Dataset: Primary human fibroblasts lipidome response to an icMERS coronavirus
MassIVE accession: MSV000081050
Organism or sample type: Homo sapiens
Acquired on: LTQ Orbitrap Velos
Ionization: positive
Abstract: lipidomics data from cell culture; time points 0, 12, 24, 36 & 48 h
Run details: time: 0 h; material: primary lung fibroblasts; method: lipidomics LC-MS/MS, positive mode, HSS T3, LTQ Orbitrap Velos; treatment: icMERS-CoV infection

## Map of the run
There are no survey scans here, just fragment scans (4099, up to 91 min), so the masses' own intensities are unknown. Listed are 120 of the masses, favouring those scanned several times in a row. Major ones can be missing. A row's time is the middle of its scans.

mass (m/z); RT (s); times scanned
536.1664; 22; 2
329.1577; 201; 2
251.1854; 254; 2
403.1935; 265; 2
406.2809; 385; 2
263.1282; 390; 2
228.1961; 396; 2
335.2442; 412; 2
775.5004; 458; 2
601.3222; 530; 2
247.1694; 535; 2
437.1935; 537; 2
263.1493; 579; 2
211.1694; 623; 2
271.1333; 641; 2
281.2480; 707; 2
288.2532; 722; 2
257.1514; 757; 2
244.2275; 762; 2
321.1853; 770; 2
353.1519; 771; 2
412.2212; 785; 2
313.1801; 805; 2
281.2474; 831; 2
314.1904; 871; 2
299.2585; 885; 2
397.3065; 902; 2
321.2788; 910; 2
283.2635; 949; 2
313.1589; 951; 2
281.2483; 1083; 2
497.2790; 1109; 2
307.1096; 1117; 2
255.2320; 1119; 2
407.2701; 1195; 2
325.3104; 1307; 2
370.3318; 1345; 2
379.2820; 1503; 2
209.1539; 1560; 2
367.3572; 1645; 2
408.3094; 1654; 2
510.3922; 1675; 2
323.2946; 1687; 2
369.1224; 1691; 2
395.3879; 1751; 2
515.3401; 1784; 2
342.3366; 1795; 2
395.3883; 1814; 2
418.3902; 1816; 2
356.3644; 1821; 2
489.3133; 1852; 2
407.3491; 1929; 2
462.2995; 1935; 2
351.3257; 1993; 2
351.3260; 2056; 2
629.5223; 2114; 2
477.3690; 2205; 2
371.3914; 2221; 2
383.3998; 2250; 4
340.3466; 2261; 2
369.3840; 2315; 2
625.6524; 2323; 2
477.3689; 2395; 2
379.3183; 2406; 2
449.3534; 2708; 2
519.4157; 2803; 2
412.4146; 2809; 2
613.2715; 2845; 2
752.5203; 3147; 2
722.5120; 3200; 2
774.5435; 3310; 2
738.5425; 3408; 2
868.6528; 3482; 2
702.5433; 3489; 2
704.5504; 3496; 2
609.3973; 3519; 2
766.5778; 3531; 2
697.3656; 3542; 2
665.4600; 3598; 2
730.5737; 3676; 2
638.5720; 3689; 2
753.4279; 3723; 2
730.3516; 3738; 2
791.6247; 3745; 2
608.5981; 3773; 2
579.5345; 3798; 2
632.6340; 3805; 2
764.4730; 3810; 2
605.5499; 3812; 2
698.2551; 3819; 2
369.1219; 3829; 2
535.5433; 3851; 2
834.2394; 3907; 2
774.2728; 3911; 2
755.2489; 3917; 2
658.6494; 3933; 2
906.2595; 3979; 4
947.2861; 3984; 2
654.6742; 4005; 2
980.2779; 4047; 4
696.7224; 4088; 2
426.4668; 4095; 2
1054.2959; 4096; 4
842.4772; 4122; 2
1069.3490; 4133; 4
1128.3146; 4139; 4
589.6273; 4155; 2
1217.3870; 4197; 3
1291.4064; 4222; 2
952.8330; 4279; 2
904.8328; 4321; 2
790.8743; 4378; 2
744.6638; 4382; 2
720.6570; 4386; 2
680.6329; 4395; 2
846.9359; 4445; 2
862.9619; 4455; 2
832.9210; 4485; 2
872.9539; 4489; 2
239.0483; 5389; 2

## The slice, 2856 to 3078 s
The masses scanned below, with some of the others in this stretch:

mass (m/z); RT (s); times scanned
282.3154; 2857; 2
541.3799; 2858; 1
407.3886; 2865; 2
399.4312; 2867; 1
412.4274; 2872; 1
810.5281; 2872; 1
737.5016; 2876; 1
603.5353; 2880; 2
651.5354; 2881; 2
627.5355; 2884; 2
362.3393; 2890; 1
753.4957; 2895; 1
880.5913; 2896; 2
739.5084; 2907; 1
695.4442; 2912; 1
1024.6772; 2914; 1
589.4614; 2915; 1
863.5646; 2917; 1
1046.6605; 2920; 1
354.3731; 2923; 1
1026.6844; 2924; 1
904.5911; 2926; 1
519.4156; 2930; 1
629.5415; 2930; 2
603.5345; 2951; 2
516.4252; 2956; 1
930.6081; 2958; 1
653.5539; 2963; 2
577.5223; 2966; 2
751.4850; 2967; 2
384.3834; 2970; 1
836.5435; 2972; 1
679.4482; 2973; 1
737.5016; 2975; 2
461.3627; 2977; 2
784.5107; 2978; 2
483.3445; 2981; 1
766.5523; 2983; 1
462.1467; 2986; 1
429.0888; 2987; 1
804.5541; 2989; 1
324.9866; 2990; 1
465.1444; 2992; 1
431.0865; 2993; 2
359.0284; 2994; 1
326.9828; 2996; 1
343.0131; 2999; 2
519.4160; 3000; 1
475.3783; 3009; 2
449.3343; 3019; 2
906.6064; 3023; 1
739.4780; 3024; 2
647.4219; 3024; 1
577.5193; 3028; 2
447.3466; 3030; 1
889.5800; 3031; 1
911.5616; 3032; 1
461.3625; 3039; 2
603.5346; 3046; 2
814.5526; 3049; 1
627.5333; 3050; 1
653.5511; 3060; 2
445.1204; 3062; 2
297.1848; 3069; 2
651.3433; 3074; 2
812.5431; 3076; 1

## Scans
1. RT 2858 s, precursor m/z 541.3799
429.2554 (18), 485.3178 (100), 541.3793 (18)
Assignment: Best ion formula, uncertain: C34H54O3P+.
Fragment ions: m/z 429.2554 C26H38O3P+; m/z 485.3178 C30H46O3P+ loss of C4H8; m/z 541.3793 precursor

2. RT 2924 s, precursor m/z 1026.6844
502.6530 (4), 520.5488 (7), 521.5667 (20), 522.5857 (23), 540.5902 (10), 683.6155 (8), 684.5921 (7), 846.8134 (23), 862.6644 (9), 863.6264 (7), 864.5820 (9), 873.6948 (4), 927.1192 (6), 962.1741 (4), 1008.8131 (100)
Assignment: Best ion formula, uncertain: C52H98NO18+. What was isolated is the M+2 isotope of that ion.

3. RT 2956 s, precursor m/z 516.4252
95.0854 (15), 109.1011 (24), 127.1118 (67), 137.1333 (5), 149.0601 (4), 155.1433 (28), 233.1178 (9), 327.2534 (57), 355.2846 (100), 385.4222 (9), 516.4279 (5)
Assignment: Likely formula C29H54O6 ([M+NH4]+, ion C29H58NO6+).
Fragment ions: m/z 95.0854 C7H11+; m/z 109.1011 C8H13+; m/z 127.1118 C8H15O+; m/z 137.1333 C10H17+; m/z 149.0601 C9H9O2+; m/z 155.1433 C10H19O+; m/z 233.1178 C14H17O3+; m/z 327.2534 C19H35O4+; m/z 355.2846 C21H39O4+; m/z 516.4279 precursor

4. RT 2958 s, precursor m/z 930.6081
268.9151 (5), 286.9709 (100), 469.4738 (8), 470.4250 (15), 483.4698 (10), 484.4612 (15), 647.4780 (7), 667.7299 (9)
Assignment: Best ion formula, uncertain: C49H89NO13P+. A better scan would help confirm this. Some main peaks are unassigned, so the spectrum may be mixed.

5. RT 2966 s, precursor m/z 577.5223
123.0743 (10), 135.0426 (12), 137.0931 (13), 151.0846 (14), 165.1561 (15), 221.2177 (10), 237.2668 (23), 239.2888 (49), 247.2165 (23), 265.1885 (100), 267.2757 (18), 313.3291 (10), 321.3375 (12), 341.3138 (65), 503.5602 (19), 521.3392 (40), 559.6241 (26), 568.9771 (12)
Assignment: The ion is C37H69O4+. A better scan would help confirm this. Some main peaks are unassigned, so the spectrum may be mixed.

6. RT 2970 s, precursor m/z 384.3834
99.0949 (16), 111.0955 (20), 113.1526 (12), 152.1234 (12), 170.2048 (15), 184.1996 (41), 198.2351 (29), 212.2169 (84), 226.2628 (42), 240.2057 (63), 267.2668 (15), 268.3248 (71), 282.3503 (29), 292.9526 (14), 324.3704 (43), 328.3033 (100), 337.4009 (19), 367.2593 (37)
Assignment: Best ion formula, uncertain: C24H50NO2+.

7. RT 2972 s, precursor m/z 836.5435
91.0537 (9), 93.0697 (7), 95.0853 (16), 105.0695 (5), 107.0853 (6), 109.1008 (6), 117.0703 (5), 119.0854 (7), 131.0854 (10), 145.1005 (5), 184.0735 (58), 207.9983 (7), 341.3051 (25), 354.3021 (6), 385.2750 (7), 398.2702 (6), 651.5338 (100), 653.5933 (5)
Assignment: Likely formula C46H78NO10P ([M+H]+, ion C46H79NO10P+). Likely class: Glycerophospholipids.
Fragment ions: m/z 91.0537 C7H7+; m/z 93.0697 C7H9+; m/z 95.0853 C7H11+; m/z 105.0695 C8H9+; m/z 107.0853 C8H11+; m/z 109.1008 C8H13+; m/z 117.0703 C9H9+; m/z 119.0854 C9H11+; m/z 131.0854 C10H11+; m/z 145.1005 C11H13+; m/z 184.0735 C5H15NO4P+; m/z 341.3051 C21H41O3+; m/z 354.3021 C21H40NO3+; m/z 385.2750 C25H37O3+; m/z 398.2702 C25H36NO3+

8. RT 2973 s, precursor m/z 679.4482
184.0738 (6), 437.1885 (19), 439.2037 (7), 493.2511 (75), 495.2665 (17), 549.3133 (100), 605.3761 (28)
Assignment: Formula candidates: C42H64O5P+ 0.45. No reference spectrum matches.

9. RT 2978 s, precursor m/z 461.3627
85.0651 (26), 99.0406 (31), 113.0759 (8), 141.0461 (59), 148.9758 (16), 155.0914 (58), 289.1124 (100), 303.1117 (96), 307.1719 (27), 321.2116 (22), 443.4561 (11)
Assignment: The ion is C29H49O4+. A better scan would help confirm this. Some main peaks are unassigned, so the spectrum may be mixed.

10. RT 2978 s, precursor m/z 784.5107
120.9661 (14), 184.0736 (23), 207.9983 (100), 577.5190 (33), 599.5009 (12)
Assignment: Best ion formula, uncertain: C40H76NNaO10P+. Likely class: Glycerophospholipids.
Fragment ions: m/z 207.9983 C3H8NNaO6P+

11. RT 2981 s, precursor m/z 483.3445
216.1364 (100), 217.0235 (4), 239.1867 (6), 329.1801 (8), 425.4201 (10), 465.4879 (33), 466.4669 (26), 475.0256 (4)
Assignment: [M+Na]+ of C29H48O4; a weak lead is 1-O-decyl 2-O-(9-methyldecyl) benzene-1,2-dicarboxylate, CCCCCCCCCCOC(=O)c1ccccc1C(=O)OCCCCCCCCC(C)C or something close to it. Another ion of the same compound would help confirm this.

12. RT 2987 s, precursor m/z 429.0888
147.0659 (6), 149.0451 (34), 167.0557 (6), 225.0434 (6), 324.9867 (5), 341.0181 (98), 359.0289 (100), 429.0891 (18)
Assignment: Likely siloxane background ion.

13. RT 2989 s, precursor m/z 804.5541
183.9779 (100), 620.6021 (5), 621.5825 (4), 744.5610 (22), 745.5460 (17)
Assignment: Best ion formula, uncertain: C46H79NO8P+.

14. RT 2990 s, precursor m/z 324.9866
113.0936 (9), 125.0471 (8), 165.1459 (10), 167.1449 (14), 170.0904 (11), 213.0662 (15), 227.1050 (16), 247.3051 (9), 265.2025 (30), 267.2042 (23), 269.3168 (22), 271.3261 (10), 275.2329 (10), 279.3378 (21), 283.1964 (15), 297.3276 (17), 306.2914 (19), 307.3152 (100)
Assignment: No confident formula. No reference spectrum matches.

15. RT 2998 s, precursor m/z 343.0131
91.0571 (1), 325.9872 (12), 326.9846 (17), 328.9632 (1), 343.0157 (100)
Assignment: Likely inorganic or metal-containing ion.

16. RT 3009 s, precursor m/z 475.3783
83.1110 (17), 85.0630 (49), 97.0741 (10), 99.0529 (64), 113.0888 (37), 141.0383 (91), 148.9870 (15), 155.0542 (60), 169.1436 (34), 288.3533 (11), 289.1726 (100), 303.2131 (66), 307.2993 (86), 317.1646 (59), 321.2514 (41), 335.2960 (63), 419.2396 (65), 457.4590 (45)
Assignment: The ion is C30H51O4+. A better scan would help confirm this. Some main peaks are unassigned, so the spectrum may be mixed.

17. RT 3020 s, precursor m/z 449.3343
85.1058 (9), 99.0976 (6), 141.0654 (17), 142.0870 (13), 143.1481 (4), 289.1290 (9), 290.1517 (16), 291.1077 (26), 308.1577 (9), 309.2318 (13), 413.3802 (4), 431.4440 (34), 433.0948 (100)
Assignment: Fragments with one fitting formula: 142.0870 C7H12NO2+, 141.0654 C6H9N2O2+. No confident formula. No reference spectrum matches.

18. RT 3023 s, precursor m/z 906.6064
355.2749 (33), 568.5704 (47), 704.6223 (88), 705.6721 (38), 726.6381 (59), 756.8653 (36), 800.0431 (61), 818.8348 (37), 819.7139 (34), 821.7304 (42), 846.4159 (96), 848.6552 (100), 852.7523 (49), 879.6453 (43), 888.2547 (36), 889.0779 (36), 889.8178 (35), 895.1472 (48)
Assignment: Best ion formula, uncertain: C47H89NO13P+. A better scan would help confirm this. Some main peaks are unassigned, so the spectrum may be mixed.

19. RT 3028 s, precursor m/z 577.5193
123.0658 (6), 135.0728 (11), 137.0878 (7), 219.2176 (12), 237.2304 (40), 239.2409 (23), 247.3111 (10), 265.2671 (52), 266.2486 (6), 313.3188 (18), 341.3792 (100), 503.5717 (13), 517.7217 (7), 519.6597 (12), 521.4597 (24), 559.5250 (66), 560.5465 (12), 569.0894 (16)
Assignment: Best ion formula, uncertain: C37H69O4+. Some main peaks are unassigned, so the spectrum may be mixed.

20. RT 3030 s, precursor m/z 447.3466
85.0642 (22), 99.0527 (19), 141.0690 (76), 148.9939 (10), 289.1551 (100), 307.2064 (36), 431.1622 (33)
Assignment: Best ion formula, uncertain: C28H47O4+. A better scan would help confirm this. Some main peaks are unassigned, so the spectrum may be mixed.

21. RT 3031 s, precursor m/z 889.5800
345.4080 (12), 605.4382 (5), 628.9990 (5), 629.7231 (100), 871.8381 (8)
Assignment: The ion is C47H86O13P+. A better scan would help confirm this. Some main peaks are unassigned, so the spectrum may be mixed.

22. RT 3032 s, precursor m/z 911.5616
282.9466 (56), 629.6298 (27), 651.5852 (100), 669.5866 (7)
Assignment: Likely the lipid PI 38:3 (C47H85O13P, [M+Na]+). Another ion of the same compound would help confirm this.
Fragment ions: m/z 282.9466 C4H5NaO11P+

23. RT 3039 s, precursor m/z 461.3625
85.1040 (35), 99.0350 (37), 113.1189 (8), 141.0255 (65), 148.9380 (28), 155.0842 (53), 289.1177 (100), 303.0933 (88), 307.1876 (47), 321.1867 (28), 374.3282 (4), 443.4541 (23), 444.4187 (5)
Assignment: The ion is C29H49O4+. A better scan would help confirm this. Some main peaks are unassigned, so the spectrum may be mixed.

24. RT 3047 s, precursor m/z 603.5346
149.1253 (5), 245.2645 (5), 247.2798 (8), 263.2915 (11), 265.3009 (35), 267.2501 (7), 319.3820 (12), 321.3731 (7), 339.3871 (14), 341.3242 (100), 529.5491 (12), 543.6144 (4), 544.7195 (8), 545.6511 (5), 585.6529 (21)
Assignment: Best ion formula, uncertain: C39H71O4+. Some main peaks are unassigned, so the spectrum may be mixed.

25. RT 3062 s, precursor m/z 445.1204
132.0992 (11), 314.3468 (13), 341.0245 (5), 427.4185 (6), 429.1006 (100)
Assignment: Likely siloxane background ion. A better scan would help confirm this.

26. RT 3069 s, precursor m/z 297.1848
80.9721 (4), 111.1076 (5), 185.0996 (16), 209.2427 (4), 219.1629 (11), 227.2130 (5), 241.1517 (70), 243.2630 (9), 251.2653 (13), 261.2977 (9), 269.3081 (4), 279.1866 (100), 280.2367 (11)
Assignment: Best ion formula, uncertain: C20H25O2+. A better scan would help confirm this. Some main peaks are unassigned, so the spectrum may be mixed.

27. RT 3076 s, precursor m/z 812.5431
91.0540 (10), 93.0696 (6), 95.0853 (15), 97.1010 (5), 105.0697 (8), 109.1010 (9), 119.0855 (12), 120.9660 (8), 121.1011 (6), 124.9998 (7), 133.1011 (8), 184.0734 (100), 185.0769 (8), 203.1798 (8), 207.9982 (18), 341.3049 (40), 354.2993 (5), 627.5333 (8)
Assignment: Likely formula C44H78NO10P ([M+H]+, ion C44H79NO10P+). Likely class: Glycerophospholipids.
Fragment ions: m/z 91.0540 C7H7+; m/z 93.0696 C7H9+; m/z 95.0853 C7H11+; m/z 97.1010 C7H13+; m/z 105.0697 C8H9+; m/z 109.1010 C8H13+; m/z 119.0855 C9H11+; m/z 121.1011 C9H13+; m/z 124.9998 C2H6O4P+; m/z 133.1011 C10H13+; m/z 184.0734 C5H15NO4P+; m/z 203.1798 C15H23+; m/z 341.3049 C21H41O3+; m/z 354.2993 C21H40NO3+; m/z 627.5333 C41H71O4+

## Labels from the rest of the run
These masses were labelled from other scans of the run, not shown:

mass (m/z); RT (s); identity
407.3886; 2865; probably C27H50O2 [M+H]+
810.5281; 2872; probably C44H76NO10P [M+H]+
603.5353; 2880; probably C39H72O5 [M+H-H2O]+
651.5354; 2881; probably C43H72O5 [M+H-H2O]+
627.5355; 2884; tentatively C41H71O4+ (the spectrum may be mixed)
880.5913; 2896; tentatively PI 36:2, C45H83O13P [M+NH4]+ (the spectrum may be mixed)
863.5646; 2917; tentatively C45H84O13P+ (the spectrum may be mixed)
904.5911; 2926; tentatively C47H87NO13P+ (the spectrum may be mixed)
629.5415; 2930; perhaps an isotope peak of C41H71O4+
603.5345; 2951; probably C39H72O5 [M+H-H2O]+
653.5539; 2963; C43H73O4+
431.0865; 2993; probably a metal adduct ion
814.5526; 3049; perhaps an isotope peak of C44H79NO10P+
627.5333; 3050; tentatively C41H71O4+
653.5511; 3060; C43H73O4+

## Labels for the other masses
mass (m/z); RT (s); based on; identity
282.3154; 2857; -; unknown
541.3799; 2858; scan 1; tentatively C34H54O3P+
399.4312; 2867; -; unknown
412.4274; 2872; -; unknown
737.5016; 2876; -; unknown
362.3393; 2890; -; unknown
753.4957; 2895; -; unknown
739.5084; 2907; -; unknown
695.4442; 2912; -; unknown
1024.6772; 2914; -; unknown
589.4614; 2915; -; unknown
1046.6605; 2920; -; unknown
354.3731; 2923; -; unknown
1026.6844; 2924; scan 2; perhaps an isotope peak of C52H98NO18+
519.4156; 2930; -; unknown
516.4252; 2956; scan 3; probably C29H54O6 [M+NH4]+
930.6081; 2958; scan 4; tentatively C49H89NO13P+ (the spectrum may be mixed)
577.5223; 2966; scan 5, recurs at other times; probably C37H69O4+ (the spectrum may be mixed) (perhaps background, or a peak's tail)
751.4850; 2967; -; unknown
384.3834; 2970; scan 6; tentatively C24H50NO2+
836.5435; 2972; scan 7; probably C46H78NO10P [M+H]+
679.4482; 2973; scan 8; unknown
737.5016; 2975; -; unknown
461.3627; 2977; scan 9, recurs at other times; probably C29H49O4+ (the spectrum may be mixed) (perhaps background, or a peak's tail)
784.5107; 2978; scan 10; tentatively C40H76NNaO10P+
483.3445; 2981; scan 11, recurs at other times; tentatively 1-O-decyl 2-O-(9-methyldecyl) benzene-1,2-dicarboxylate or an isomer, C29H48O4 [M+Na]+, usually a lab contaminant (perhaps background, or a peak's tail)
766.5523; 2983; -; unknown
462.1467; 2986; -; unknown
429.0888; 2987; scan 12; probably a siloxane background ion
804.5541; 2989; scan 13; tentatively C46H79NO8P+
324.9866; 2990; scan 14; unknown
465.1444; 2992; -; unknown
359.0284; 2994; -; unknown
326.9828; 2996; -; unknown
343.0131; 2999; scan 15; probably an inorganic or metal-containing ion
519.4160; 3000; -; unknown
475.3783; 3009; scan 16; probably C30H51O4+ (the spectrum may be mixed)
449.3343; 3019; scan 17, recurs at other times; unknown (perhaps background, or a peak's tail)
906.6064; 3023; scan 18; tentatively C47H89NO13P+ (the spectrum may be mixed)
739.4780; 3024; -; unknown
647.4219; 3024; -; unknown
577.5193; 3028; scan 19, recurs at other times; tentatively C37H69O4+ (the spectrum may be mixed) (perhaps background, or a peak's tail)
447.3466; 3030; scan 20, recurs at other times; tentatively C28H47O4+ (the spectrum may be mixed) (perhaps background, or a peak's tail)
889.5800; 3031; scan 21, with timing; probably [M+H]+ of the molecule that gives 911.5616 (likely PI 38:3)
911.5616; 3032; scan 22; likely PI 38:3, C47H85O13P [M+Na]+
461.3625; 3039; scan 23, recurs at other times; probably C29H49O4+ (the spectrum may be mixed) (perhaps background, or a peak's tail)
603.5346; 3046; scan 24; tentatively C39H71O4+ (the spectrum may be mixed)
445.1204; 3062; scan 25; probably a siloxane background ion
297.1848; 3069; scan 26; tentatively C20H25O2+ (the spectrum may be mixed)
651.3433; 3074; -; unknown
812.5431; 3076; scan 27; probably C44H78NO10P [M+H]+

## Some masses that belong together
- At 3032 s, 2 masses probably come from one molecule, likely PI 38:3 (C47H85O13P): 911.5616 [M+Na]+ and 889.5800 [M+H]+.